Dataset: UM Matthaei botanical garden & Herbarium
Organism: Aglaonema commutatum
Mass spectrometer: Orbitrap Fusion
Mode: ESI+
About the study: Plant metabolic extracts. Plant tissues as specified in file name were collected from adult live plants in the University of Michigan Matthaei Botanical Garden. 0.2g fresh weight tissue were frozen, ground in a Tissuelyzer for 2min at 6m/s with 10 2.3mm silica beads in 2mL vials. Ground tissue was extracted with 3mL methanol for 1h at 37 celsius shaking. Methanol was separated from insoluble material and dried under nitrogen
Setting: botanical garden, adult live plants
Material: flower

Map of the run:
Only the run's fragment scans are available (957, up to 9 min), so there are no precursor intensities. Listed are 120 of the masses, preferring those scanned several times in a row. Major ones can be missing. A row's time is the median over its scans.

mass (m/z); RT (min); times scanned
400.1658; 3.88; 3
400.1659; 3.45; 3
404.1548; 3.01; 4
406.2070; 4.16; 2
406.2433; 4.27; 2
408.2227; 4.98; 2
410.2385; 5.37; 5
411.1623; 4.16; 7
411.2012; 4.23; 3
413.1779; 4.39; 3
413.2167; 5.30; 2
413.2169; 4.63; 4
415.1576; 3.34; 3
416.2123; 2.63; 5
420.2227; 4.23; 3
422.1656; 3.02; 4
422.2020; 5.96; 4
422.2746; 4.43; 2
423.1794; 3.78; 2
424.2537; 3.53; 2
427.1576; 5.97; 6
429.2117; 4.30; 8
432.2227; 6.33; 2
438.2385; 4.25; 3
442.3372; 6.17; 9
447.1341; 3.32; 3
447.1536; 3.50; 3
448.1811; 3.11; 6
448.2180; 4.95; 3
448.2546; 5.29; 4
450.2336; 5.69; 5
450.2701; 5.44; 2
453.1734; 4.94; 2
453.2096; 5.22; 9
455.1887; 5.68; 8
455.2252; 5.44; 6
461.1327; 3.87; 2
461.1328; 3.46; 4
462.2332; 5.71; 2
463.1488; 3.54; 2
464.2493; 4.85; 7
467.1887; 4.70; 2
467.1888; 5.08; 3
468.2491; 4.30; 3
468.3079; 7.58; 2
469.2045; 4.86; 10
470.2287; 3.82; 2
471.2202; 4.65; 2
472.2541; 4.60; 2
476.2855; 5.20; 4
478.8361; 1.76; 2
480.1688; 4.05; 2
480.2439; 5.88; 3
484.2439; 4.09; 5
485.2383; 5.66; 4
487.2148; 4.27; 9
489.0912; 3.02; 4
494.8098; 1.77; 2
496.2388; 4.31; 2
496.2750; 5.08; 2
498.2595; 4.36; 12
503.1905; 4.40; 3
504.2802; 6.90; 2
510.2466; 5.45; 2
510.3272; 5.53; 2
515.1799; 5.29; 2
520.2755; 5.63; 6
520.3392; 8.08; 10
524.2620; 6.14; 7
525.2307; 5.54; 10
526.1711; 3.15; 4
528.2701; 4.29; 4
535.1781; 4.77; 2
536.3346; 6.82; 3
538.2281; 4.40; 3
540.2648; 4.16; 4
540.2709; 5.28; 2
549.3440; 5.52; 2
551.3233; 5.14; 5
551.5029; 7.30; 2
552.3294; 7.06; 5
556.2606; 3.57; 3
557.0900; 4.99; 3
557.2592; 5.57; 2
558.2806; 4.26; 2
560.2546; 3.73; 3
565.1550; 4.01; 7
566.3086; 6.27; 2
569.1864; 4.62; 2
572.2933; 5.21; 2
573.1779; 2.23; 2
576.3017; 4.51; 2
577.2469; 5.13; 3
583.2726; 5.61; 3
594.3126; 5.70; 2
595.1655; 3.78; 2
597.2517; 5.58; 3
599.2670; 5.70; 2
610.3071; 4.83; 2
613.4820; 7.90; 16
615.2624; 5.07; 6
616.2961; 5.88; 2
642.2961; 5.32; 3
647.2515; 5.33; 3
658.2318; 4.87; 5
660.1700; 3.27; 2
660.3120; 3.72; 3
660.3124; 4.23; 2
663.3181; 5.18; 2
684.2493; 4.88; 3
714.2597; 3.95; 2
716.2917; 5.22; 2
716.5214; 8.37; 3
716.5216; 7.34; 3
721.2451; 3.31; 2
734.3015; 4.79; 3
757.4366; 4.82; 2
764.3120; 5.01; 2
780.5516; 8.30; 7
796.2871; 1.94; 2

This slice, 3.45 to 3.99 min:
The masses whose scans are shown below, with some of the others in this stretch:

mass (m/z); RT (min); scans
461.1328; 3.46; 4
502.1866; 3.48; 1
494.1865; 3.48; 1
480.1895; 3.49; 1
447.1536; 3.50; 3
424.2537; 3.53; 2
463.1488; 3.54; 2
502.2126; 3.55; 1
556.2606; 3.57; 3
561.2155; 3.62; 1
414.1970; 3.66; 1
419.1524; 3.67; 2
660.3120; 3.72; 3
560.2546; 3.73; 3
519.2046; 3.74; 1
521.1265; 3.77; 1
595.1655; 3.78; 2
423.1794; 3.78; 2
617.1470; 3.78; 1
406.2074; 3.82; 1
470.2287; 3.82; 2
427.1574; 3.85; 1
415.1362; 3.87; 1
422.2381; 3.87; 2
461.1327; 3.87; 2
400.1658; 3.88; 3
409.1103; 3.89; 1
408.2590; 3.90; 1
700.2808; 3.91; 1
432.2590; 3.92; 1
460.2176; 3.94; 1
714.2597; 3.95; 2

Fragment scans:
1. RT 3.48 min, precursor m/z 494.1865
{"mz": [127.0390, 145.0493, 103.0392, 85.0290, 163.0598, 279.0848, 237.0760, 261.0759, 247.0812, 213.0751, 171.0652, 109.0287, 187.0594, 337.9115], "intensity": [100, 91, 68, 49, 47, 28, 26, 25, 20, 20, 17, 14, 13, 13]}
Likely formula C20H28O13 ([M+NH4]+, ion C20H32NO13+). Likely class: Saccharolipids.
Annotated peaks:
85.0290 C4H5O2+
103.0392 C4H7O3+
109.0287 C6H5O2+
127.0390 C6H7O3+
145.0493 C6H9O4+
163.0598 C6H11O5+
171.0652 C8H11O4+
187.0594 C8H11O5+
213.0751 C10H13O5+
237.0760 C12H13O5+
247.0812 C10H15O7+
261.0759 C14H13O5+

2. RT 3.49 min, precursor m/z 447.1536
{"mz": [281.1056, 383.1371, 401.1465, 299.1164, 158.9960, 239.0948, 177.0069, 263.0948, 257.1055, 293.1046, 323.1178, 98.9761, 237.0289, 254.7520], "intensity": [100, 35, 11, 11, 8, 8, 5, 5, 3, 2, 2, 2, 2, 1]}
Reads as metal adduct ion.

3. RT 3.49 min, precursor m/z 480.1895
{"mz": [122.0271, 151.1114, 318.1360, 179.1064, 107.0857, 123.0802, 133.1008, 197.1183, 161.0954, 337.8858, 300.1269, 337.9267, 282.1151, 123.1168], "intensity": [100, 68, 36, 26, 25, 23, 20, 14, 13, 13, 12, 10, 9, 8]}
Mass differences fit C6H10O5 to 318.1360, C6H12O6 to 300.1269. Fragments with one fitting formula: 133.1008 C10H13+, 123.1168 C9H15+, 123.0802 C8H11O+, 107.0857 C8H11+.

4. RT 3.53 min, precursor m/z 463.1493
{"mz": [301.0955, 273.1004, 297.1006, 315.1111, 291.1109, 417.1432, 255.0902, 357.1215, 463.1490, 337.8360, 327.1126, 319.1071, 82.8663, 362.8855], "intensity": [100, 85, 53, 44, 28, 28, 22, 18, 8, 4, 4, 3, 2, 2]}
Reads as metal adduct ion.

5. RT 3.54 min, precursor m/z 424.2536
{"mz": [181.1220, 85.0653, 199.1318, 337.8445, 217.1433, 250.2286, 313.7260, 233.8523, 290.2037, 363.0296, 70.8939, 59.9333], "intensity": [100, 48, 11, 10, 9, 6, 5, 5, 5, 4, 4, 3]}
Ion formula probably C19H38NO9+. This ion alone may not settle the call.
Annotated peaks:
85.0653 C5H9O+
181.1220 C11H17O2+
217.1433 C11H21O4+

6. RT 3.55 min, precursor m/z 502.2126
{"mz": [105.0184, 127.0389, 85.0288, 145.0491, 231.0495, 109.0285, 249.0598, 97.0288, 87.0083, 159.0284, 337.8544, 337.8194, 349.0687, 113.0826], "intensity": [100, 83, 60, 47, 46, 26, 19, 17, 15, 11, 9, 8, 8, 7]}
Likely formula C19H32O14 ([M+NH4]+, ion C19H36NO14+). Likely class: Organooxygen compounds.
Annotated peaks:
85.0288 C4H5O2+
87.0083 C3H3O3+
97.0288 C5H5O2+
105.0184 C3H5O4+
109.0285 C6H5O2+
127.0389 C6H7O3+
145.0491 C6H9O4+
159.0284 C6H7O5+
231.0495 C9H11O7+
249.0598 C9H13O8+

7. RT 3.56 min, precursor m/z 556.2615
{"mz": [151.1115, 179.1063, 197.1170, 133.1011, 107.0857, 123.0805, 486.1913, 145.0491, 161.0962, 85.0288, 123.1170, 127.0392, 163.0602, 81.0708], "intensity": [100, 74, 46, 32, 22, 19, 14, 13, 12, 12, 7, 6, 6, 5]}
Likely formula C23H38O14 ([M+NH4]+, ion C23H42NO14+).
Annotated peaks:
81.0708 C6H9+
85.0288 C4H5O2+
107.0857 C8H11+
123.0805 C8H11O+
123.1170 C9H15+
127.0392 C6H7O3+
133.1011 C10H13+
145.0491 C6H9O4+
151.1115 C10H15O+
161.0962 C11H13O+
163.0602 C6H11O5+
179.1063 C11H15O2+
197.1170 C11H17O3+

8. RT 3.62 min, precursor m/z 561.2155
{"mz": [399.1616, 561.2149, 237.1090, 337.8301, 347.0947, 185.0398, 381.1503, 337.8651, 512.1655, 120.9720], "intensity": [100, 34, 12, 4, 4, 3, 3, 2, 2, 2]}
Elutes with scan 7, and the two masses fit one molecule, C23H38O14, as [M+NH4]+ there and [M+Na]+ here. That would make the ion C23H38NaO14+.
Annotated peaks:
237.1090 C11H18NaO4+
347.0947 C12H20NaO10+
399.1616 C17H28NaO9+ loss of C6H10O5
561.2149 C23H38NaO14+ (precursor)

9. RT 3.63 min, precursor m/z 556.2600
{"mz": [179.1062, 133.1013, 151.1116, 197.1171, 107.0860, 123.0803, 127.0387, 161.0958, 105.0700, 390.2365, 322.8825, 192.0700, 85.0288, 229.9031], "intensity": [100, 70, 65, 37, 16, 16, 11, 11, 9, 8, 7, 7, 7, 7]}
Likely formula C23H38O14 ([M+NH4]+, ion C23H42NO14+).
Annotated peaks:
85.0288 C4H5O2+
105.0700 C8H9+
107.0860 C8H11+
123.0803 C8H11O+
127.0387 C6H7O3+
133.1013 C10H13+
151.1116 C10H15O+
161.0958 C11H13O+
179.1062 C11H15O2+
197.1171 C11H17O3+

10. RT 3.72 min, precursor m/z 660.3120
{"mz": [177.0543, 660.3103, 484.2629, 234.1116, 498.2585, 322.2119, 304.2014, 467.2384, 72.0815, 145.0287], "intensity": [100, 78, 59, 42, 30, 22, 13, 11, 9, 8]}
Likely formula C33H45N3O11 ([M+H]+, ion C33H46N3O11+). Likely class: Organooxygen compounds.
Annotated peaks:
72.0815 C4H10N+
145.0287 C9H5O2+
177.0543 C10H9O3+
234.1116 C13H16NO3+
304.2014 C17H26N3O2+
322.2119 C17H28N3O3+
467.2384 C23H35N2O8+ loss of C10H11NO3
498.2585 C27H36N3O6+ loss of C6H10O5
660.3103 C33H46N3O11+ (precursor)
Ranked candidates for C33H45N3O11 [M+H]+:
COc1cc(C=CC(=O)NCCCNCCCCNC(=O)C=Cc2ccc(OC3OC(CO)C(O)C(O)C3O)c(OC)c2)ccc1O (in silico), p=9%
COc1cc(C=CC(=O)NCCCCNCCCNC(=O)C=Cc2ccc(OC3OC(CO)C(O)C(O)C3O)c(OC)c2)ccc1O (in silico), p=7%
none of these, p=84%

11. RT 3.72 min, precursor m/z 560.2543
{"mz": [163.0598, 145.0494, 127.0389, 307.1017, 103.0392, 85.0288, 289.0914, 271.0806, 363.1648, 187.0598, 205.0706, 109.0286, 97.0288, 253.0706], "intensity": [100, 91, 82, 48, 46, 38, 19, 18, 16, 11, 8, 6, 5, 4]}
Likely formula C22H38O15 ([M+NH4]+, ion C22H42NO15+).
Annotated peaks:
85.0288 C4H5O2+
97.0288 C5H5O2+
103.0392 C4H7O3+
109.0286 C6H5O2+
127.0389 C6H7O3+
145.0494 C6H9O4+
163.0598 C6H11O5+
187.0598 C8H11O5+
205.0706 C8H13O6+
271.0806 C12H15O7+
289.0914 C12H17O8+
307.1017 C12H19O9+
363.1648 C16H27O9+ loss of C6H15NO6

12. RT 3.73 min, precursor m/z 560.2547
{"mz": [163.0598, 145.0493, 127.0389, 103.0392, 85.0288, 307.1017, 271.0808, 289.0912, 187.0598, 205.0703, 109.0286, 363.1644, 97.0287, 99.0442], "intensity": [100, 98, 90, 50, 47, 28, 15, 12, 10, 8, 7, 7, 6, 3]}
Likely formula C22H38O15 ([M+NH4]+, ion C22H42NO15+).
Annotated peaks:
85.0288 C4H5O2+
97.0287 C5H5O2+
103.0392 C4H7O3+
109.0286 C6H5O2+
127.0389 C6H7O3+
145.0493 C6H9O4+
163.0598 C6H11O5+
187.0598 C8H11O5+
205.0703 C8H13O6+
271.0808 C12H15O7+
289.0912 C12H17O8+
307.1017 C12H19O9+
363.1644 C16H27O9+ loss of C6H15NO6

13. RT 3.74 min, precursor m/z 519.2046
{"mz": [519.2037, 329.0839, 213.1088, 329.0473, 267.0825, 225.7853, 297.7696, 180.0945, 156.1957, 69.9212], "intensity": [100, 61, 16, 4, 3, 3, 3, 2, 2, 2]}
Ion formula probably C21H36NaO13+.
Annotated peaks:
213.1088 C9H18NaO4+
329.0473 C11H14NaO10+ loss of C10H22O3
329.0839 C12H18NaO9+ loss of C9H18O4
519.2037 C21H36NaO13+ (precursor)

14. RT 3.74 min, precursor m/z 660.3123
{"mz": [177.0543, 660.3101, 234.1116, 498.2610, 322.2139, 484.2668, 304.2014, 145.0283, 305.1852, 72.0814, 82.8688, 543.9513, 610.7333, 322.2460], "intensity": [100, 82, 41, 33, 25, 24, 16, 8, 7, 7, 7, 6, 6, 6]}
Likely formula C33H45N3O11 ([M+H]+, ion C33H46N3O11+). Likely class: Organooxygen compounds.
Annotated peaks:
72.0814 C4H10N+
145.0283 C9H5O2+
177.0543 C10H9O3+
234.1116 C13H16NO3+
304.2014 C17H26N3O2+
305.1852 C17H25N2O3+
498.2610 C27H36N3O6+ loss of C6H10O5
660.3101 C33H46N3O11+ (precursor)
Ranked candidates for C33H45N3O11 [M+H]+:
COc1cc(C=CC(=O)NCCCNCCCCNC(=O)C=Cc2ccc(OC3OC(CO)C(O)C(O)C3O)c(OC)c2)ccc1O (in silico), p=9%
COc1cc(C=CC(=O)NCCCCNCCCNC(=O)C=Cc2ccc(OC3OC(CO)C(O)C(O)C3O)c(OC)c2)ccc1O (in silico), p=7%
none of these, p=84%

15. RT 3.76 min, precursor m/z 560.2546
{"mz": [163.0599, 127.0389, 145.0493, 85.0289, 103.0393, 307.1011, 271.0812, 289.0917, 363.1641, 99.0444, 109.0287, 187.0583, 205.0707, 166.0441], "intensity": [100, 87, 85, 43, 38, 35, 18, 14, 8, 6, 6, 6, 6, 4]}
Likely formula C22H38O15 ([M+NH4]+, ion C22H42NO15+).
Annotated peaks:
85.0289 C4H5O2+
99.0444 C5H7O2+
103.0393 C4H7O3+
109.0287 C6H5O2+
127.0389 C6H7O3+
145.0493 C6H9O4+
163.0599 C6H11O5+
205.0707 C8H13O6+
271.0812 C12H15O7+
289.0917 C12H17O8+
307.1011 C12H19O9+
363.1641 C16H27O9+ loss of C6H15NO6

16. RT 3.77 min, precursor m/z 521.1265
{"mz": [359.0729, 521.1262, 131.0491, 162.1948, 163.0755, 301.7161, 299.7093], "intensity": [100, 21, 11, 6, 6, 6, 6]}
Ion formula probably C22H26NaO13+.
Annotated peaks:
131.0491 C9H7O+
163.0755 C10H11O2+
359.0729 C16H16NaO8+ loss of C6H10O5
521.1262 C22H26NaO13+ (precursor)
Ranked candidates for C22H26O13 [M+Na]+:
COC(=O)c1cc(O)c(=O)c2c(O)c(O)c(OCCCOC3OC(CO)C(O)C(O)C3O)cc2c1, p=12%
none of these, p=88%

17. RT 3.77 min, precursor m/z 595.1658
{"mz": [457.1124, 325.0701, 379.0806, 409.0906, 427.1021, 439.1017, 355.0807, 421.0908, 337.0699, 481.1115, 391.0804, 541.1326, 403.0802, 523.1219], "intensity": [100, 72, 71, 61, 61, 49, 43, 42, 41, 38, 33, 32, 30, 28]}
C27H30O15, seen as [M+H]+. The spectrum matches Vicenin 2, O=c1cc(-c2ccc(O)cc2)oc2c(C3OC(CO)C(O)C(O)C3O)c(O)c(C3OC(CO)C(O)C(O)C3O)c(O)c12 (MSI level 2). (Flavonoids).
Annotated peaks:
325.0701 C18H13O6+
337.0699 C19H13O6+
355.0807 C19H15O7+
427.1021 C22H19O9+ loss of C5H12O6
457.1124 C23H21O10+ loss of C4H10O5
481.1115 C25H21O10+
523.1219 C27H23O11+
541.1326 C27H25O12+ loss of 3 H2O

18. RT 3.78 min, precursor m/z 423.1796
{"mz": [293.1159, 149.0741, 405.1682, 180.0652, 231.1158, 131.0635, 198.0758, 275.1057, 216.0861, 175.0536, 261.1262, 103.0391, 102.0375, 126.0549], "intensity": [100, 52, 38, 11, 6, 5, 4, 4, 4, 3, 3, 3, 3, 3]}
Likely formula C17H30N2O8S ([M+H]+, ion C17H31N2O8S+).
Annotated peaks:
131.0635 C5H11N2S+
149.0741 C5H13N2OS+
180.0652 C9H10NO3+
198.0758 C9H12NO4+
231.1158 C10H19N2O2S+ loss of C7H12O6
275.1057 C11H19N2O4S+ loss of C6H12O4
293.1159 C11H21N2O5S+ loss of C6H10O3
405.1682 C17H29N2O7S+ loss of H2O
Ranked candidates for C17H30N2O8S [M+H]+:
CC(C)(CO)C(O)C(=O)NCCC(=O)NCCSC(=O)CC(O)CCC(=O)O, p=11%
CC(O)(CC(=O)O)CC(=O)SCCNC(=O)CCNC(=O)C(O)C(C)(C)CO (in silico), p=5%
none of these, p=84%

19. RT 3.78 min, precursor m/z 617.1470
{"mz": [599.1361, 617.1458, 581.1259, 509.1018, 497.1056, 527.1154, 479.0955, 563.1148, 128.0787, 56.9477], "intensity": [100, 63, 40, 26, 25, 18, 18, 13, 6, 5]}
Elutes with scan 17, and together they fit one molecule, C27H30O15, as [M+H]+ there and [M+Na]+ here. Likely Vicenin 2, O=c1cc(-c2ccc(O)cc2)oc2c(C3OC(CO)C(O)C(O)C3O)c(O)c(C3OC(CO)C(O)C(O)C3O)c(O)c12 (C27H30O15, [M+Na]+). Likely class: Flavonoids.
Annotated peaks:
497.1056 C23H22NaO11+ loss of C4H8O4
527.1154 C24H24NaO12+ loss of C3H6O3
599.1361 C27H28NaO14+ loss of H2O
617.1458 C27H30NaO15+ (precursor)
Ranked candidates for C27H30O15 [M+Na]+:
Vicenin 2, O=c1cc(-c2ccc(O)cc2)oc2c(C3OC(CO)C(O)C(O)C3O)c(O)c(C3OC(CO)C(O)C(O)C3O)c(O)c12, p=82%
O=c1c(-c2ccc(O)cc2)coc2c(C3OC(CO)C(O)C(O)C3O)c(O)c(C3OC(CO)C(O)C(O)C3O)c(O)c12, p=4%
none of these, p=14%

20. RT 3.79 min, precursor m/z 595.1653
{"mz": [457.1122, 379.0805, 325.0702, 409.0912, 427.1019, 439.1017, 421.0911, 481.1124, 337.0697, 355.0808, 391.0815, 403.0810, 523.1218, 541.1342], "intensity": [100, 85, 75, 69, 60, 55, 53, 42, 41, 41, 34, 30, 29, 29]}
[M+H]+ of Vicenin 2 (C27H30O15); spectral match. O=c1cc(-c2ccc(O)cc2)oc2c(C3OC(CO)C(O)C(O)C3O)c(O)c(C3OC(CO)C(O)C(O)C3O)c(O)c12. Belongs to Flavonoids.
Annotated peaks:
325.0702 C18H13O6+
337.0697 C19H13O6+
355.0808 C19H15O7+
427.1019 C22H19O9+ loss of C5H12O6
457.1122 C23H21O10+ loss of C4H10O5
481.1124 C25H21O10+
523.1218 C27H23O11+
541.1342 C27H25O12+ loss of 3 H2O

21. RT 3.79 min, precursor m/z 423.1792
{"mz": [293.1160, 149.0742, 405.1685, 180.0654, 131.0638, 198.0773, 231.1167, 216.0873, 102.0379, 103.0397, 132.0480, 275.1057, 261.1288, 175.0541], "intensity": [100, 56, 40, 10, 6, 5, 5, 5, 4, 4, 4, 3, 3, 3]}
Likely formula C17H30N2O8S ([M+H]+, ion C17H31N2O8S+).
Annotated peaks:
102.0379 C4H8NS+
103.0397 C4H7O3+
131.0638 C5H11N2S+
149.0742 C5H13N2OS+
180.0654 C9H10NO3+
216.0873 C9H14NO5+
231.1167 C10H19N2O2S+ loss of C7H12O6
293.1160 C11H21N2O5S+ loss of C6H10O3
405.1685 C17H29N2O7S+ loss of H2O
Ranked candidates for C17H30N2O8S [M+H]+:
CC(C)(CO)C(O)C(=O)NCCC(=O)NCCSC(=O)CC(O)CCC(=O)O, p=11%
CC(O)(CC(=O)O)CC(=O)SCCNC(=O)CCNC(=O)C(O)C(C)(C)CO (in silico), p=5%
none of these, p=84%

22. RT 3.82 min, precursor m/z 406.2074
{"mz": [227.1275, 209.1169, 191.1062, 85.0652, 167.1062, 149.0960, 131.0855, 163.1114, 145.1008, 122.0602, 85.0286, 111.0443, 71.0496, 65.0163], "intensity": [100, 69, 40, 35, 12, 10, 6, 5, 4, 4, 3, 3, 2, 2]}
Neutral formula C18H28O9 ([M+NH4]+); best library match 12:4+3O fatty acyl hexoside, SMILES O=C(O)CC1CCC(=O)C1CC=CCCOC1OC(CO)C(O)C(O)C1O. Stereochemistry is not determined. Class: Lipids and lipid-like molecules / Fatty Acyls.
Annotated peaks:
71.0496 C4H7O+
85.0286 C4H5O2+
85.0652 C5H9O+
111.0443 C6H7O2+
131.0855 C10H11+
145.1008 C11H13+
149.0960 C10H13O+
163.1114 C11H15O+
167.1062 C10H15O2+
191.1062 C12H15O2+
209.1169 C12H17O3+ loss of C6H15NO6
227.1275 C12H19O4+ loss of C6H13NO5

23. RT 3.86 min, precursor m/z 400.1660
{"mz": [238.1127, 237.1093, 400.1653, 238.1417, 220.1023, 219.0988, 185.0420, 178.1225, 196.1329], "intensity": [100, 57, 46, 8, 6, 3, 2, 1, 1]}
Mass differences fit C6H10O5 to 238.1127. Ranked ion formulas (unconfirmed): C19H27N3NaO3S+ 0.10.

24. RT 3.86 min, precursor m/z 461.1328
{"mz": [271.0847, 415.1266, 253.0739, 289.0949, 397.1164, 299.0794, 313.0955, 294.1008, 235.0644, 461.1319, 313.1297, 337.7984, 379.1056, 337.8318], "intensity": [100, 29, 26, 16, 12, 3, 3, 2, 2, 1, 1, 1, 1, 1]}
Reads as metal adduct ion.

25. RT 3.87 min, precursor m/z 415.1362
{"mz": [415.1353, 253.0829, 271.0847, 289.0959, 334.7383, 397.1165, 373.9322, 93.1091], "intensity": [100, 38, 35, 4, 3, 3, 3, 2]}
Ion formula probably C20H24NaO8+.

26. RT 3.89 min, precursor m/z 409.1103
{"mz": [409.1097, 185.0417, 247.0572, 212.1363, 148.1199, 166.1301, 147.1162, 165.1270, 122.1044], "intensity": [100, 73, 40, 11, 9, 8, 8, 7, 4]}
Likely formula C17H22O10 ([M+Na]+, ion C17H22NaO10+).
Annotated peaks:
147.1162 C11H15+
165.1270 C11H17O+
185.0417 C6H10NaO5+
247.0572 C11H12NaO5+ loss of C6H10O5
409.1097 C17H22NaO10+ (precursor)

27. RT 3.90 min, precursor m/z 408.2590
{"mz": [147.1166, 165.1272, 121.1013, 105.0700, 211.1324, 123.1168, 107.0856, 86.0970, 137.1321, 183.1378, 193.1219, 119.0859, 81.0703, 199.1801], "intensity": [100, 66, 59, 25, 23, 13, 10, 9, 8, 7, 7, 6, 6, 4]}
Ion formula probably C19H38NO8+.
Annotated peaks:
81.0703 C6H9+
105.0700 C8H9+
107.0856 C8H11+
119.0859 C9H11+
121.1013 C9H13+
123.1168 C9H15+
137.1321 C10H17+
147.1166 C11H15+
165.1272 C11H17O+
183.1378 C11H19O2+
193.1219 C12H17O2+
211.1324 C12H19O3+

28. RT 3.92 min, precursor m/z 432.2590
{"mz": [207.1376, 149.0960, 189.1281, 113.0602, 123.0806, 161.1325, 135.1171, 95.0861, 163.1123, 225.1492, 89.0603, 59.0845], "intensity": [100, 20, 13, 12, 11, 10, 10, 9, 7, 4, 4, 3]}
Likely formula C21H34O8 ([M+NH4]+, ion C21H38NO8+).
Annotated peaks:
95.0861 C7H11+
113.0602 C6H9O2+
123.0806 C8H11O+
135.1171 C10H15+
149.0960 C10H13O+
161.1325 C12H17+
163.1123 C11H15O+
189.1281 C13H17O+
207.1376 C13H19O2+

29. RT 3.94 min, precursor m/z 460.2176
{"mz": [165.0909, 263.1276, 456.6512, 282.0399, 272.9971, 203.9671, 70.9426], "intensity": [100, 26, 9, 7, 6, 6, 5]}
Ion formula probably C21H34NO10+.
Annotated peaks:
165.0909 C10H13O2+
263.1276 C15H19O4+ loss of C6H15NO6

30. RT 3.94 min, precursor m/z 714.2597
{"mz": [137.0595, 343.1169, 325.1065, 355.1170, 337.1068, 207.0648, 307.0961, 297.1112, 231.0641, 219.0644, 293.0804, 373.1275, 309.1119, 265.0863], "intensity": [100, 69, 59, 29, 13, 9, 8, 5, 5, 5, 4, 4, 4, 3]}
Likely formula C32H40O17 ([M+NH4]+, ion C32H44NO17+).
Annotated peaks:
137.0595 C8H9O2+
207.0648 C11H11O4+
219.0644 C12H11O4+
293.0804 C18H13O4+
297.1112 C18H17O4+
307.0961 C19H15O4+
325.1065 C19H17O5+
337.1068 C20H17O5+
343.1169 C19H19O6+
355.1170 C20H19O6+
373.1275 C20H21O7+

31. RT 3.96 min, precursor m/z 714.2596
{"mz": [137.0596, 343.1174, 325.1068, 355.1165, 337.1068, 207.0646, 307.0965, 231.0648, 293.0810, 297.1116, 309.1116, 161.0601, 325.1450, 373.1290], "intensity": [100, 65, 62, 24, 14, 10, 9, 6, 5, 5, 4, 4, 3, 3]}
Likely formula C32H40O17 ([M+NH4]+, ion C32H44NO17+).
Annotated peaks:
137.0596 C8H9O2+
207.0646 C11H11O4+
231.0648 C13H11O4+
293.0810 C18H13O4+
297.1116 C18H17O4+
307.0965 C19H15O4+
325.1068 C19H17O5+
337.1068 C20H17O5+
343.1174 C19H19O6+
355.1165 C20H19O6+

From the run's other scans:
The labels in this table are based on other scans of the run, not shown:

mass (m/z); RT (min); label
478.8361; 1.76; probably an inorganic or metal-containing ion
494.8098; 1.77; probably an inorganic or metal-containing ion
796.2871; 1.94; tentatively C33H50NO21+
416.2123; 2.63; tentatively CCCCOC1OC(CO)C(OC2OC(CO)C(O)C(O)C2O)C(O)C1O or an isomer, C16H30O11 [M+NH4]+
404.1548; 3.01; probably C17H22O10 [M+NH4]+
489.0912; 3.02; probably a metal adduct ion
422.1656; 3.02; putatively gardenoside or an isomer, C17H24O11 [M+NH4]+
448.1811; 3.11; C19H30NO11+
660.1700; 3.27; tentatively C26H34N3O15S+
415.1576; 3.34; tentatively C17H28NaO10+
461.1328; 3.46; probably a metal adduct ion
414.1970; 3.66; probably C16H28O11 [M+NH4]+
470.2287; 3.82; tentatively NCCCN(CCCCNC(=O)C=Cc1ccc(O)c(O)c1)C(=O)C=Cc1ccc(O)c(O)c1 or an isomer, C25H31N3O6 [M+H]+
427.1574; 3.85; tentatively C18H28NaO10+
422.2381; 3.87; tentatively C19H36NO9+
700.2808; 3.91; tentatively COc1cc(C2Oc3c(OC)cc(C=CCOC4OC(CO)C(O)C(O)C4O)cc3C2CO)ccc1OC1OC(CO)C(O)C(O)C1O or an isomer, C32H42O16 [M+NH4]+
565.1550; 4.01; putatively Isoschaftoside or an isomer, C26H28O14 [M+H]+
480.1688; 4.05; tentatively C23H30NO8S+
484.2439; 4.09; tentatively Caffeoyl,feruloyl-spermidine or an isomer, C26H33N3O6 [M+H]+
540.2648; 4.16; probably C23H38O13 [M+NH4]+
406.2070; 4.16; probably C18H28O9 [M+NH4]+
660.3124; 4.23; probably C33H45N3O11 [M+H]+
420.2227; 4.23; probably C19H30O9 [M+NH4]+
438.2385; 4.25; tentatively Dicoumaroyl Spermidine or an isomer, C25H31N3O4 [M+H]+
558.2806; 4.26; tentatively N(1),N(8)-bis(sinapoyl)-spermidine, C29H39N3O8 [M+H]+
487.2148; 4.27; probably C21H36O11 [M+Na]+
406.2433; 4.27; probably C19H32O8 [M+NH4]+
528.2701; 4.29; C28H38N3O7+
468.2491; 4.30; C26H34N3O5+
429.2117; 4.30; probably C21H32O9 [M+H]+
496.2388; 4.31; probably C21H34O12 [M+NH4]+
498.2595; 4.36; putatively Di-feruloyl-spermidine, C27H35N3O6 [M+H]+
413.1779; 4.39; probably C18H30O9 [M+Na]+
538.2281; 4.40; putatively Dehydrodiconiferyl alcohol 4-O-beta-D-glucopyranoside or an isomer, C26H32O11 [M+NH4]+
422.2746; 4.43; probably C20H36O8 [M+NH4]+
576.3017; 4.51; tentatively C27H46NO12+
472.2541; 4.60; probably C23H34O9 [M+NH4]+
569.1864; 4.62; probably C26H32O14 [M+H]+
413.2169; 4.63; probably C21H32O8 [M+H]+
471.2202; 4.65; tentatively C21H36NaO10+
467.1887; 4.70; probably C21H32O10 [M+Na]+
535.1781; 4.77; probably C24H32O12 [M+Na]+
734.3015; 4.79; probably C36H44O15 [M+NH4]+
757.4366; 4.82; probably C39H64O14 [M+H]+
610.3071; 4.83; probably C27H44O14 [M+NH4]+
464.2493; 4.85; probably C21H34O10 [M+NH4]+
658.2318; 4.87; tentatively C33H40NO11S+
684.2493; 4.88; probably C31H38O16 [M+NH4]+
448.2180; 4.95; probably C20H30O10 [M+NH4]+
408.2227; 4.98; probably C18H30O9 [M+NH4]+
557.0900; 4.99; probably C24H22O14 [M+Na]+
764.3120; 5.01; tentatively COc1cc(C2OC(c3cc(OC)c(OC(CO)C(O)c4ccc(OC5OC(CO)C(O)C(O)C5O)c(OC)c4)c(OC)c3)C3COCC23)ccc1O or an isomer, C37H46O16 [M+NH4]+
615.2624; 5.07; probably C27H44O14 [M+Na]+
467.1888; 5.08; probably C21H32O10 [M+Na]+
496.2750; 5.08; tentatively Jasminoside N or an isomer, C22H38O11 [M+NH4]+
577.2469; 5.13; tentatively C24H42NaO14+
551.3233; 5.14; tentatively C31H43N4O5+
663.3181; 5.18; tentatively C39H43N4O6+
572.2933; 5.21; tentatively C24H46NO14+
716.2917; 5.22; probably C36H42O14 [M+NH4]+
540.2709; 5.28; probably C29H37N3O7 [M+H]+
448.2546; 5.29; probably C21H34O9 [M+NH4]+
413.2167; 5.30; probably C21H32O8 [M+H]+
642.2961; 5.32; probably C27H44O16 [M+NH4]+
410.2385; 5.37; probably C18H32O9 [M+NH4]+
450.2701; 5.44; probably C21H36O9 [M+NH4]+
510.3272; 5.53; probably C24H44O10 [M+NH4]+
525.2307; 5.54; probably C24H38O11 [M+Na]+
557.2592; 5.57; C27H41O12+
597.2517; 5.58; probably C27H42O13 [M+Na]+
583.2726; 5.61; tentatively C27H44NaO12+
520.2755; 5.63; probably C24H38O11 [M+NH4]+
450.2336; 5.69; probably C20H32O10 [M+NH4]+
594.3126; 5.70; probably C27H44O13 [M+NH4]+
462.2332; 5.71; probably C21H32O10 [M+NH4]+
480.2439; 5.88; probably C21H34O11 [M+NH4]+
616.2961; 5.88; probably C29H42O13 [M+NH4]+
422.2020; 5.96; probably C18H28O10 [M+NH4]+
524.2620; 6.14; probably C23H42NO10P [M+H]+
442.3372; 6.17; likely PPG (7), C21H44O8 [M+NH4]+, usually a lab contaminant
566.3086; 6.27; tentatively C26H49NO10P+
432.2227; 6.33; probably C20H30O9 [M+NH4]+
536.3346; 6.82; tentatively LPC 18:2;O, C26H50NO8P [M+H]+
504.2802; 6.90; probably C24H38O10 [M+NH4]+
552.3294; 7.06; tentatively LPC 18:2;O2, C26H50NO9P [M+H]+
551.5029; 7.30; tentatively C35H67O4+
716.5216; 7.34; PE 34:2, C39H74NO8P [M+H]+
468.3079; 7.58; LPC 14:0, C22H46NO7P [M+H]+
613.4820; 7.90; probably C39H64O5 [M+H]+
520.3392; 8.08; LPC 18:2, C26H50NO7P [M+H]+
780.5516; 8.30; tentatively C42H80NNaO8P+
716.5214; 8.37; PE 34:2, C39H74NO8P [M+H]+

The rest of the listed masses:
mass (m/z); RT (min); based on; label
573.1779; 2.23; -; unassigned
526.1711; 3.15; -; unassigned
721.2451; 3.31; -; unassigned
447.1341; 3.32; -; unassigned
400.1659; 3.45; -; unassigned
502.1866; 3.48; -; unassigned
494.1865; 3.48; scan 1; probably C20H28O13 [M+NH4]+
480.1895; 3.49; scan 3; unassigned
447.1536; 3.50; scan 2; probably a metal adduct ion
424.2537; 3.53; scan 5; tentatively C19H38NO9+
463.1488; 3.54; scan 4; probably a metal adduct ion
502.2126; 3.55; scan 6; probably C19H32O14 [M+NH4]+
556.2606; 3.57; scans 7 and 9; probably C23H38O14 [M+NH4]+
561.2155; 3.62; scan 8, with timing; probably [M+Na]+ of the molecule that gives 556.2606 (C23H38O14)
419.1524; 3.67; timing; probably [M+Na]+ of the molecule that gives 414.1970 (C16H28O11)
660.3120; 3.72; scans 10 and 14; probably C33H45N3O11 [M+H]+
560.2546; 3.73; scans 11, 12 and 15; probably C22H38O15 [M+NH4]+
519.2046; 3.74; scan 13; tentatively C21H36NaO13+
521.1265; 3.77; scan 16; tentatively C22H26NaO13+
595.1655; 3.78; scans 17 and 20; putatively Vicenin 2, C27H30O15 [M+H]+
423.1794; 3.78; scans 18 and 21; probably C17H30N2O8S [M+H]+
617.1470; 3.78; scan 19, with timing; probably [M+Na]+ of the molecule that gives 595.1655 (putatively Vicenin 2)
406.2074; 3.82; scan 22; putatively 12:4+3O fatty acyl hexoside or an isomer, C18H28O9 [M+NH4]+
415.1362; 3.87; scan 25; tentatively C20H24NaO8+
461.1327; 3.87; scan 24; probably a metal adduct ion
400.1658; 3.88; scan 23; unassigned
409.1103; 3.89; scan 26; probably C17H22O10 [M+Na]+
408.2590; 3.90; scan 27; tentatively C19H38NO8+
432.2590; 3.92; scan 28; probably C21H34O8 [M+NH4]+
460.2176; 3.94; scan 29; tentatively C21H34NO10+
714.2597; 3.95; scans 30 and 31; probably C32H40O17 [M+NH4]+
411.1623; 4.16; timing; probably [M+Na]+ of the molecule that gives 406.2070 (C18H28O9)
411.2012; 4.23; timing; probably [M+H-H2O]+ of the molecule that gives 429.2117 (C21H32O9)
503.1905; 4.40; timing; probably [M+H-H2O]+ of the molecule that gives 538.2281 (C26H32O11)
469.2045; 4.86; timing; probably [M+Na]+ of the molecule that gives 464.2493 (C21H34O10)
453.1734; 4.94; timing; probably [M+Na]+ of the molecule that gives 448.2180 (C20H30O10)
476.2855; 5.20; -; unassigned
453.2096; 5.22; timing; probably [M+Na]+ of the molecule that gives 448.2546 (C21H34O9)
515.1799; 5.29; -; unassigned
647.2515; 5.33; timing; probably [M+Na]+ of the molecule that gives 642.2961 (C27H44O16)
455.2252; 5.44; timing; probably [M+Na]+ of the molecule that gives 450.2701 (C21H36O9)
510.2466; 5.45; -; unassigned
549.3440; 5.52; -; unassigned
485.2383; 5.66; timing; probably [M+H-H2O]+ of the molecule that gives 520.2755 (C24H38O11)
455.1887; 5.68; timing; probably [M+Na]+ of the molecule that gives 450.2336 (C20H32O10)
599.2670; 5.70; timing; probably [M+Na]+ of the molecule that gives 594.3126 (C27H44O13)
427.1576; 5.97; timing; probably [M+Na]+ of the molecule that gives 422.2020 (C18H28O10)

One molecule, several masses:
- At 3.57 min, 2 masses probably come from one molecule, C23H38O14: 556.2606 [M+NH4]+ and 561.2155 [M+Na]+.
- At 3.66 min, 2 masses probably come from one molecule, C16H28O11: 414.1970 [M+NH4]+ and 419.1524 [M+Na]+.
- At 3.78 min, 2 masses probably come from one molecule, putatively Vicenin 2 (C27H30O15): 595.1655 [M+H]+ and 617.1470 [M+Na]+.
- At 4.16 min, 2 masses probably come from one molecule, C18H28O9: 406.2070 [M+NH4]+ and 411.1623 [M+Na]+.
- At 4.30 min, 2 masses probably come from one molecule, C21H32O9: 429.2117 [M+H]+ and 411.2012 [M+H-H2O]+.
- At 4.40 min, 2 masses probably come from one molecule, putatively Dehydrodiconiferyl alcohol 4-O-beta-D-glucopyranoside or an isomer (C26H32O11): 538.2281 [M+NH4]+ and 503.1905 [M+H-H2O]+.
- At 4.85 min, 2 masses probably come from one molecule, C21H34O10: 464.2493 [M+NH4]+ and 469.2045 [M+Na]+.
- At 4.95 min, 2 masses probably come from one molecule, C20H30O10: 448.2180 [M+NH4]+ and 453.1734 [M+Na]+.
- At 5.29 min, 2 masses probably come from one molecule, C21H34O9: 448.2546 [M+NH4]+ and 453.2096 [M+Na]+.
- At 5.32 min, 2 masses probably come from one molecule, C27H44O16: 642.2961 [M+NH4]+ and 647.2515 [M+Na]+.
- At 5.44 min, 2 masses probably come from one molecule, C21H36O9: 450.2701 [M+NH4]+ and 455.2252 [M+Na]+.
- At 5.63 min, 2 masses probably come from one molecule, C24H38O11: 520.2755 [M+NH4]+ and 485.2383 [M+H-H2O]+.
- At 5.69 min, 2 masses probably come from one molecule, C20H32O10: 450.2336 [M+NH4]+ and 455.1887 [M+Na]+.
- At 5.70 min, 2 masses probably come from one molecule, C27H44O13: 594.3126 [M+NH4]+ and 599.2670 [M+Na]+.
- At 5.96 min, 2 masses probably come from one molecule, C18H28O10: 422.2020 [M+NH4]+ and 427.1576 [M+Na]+.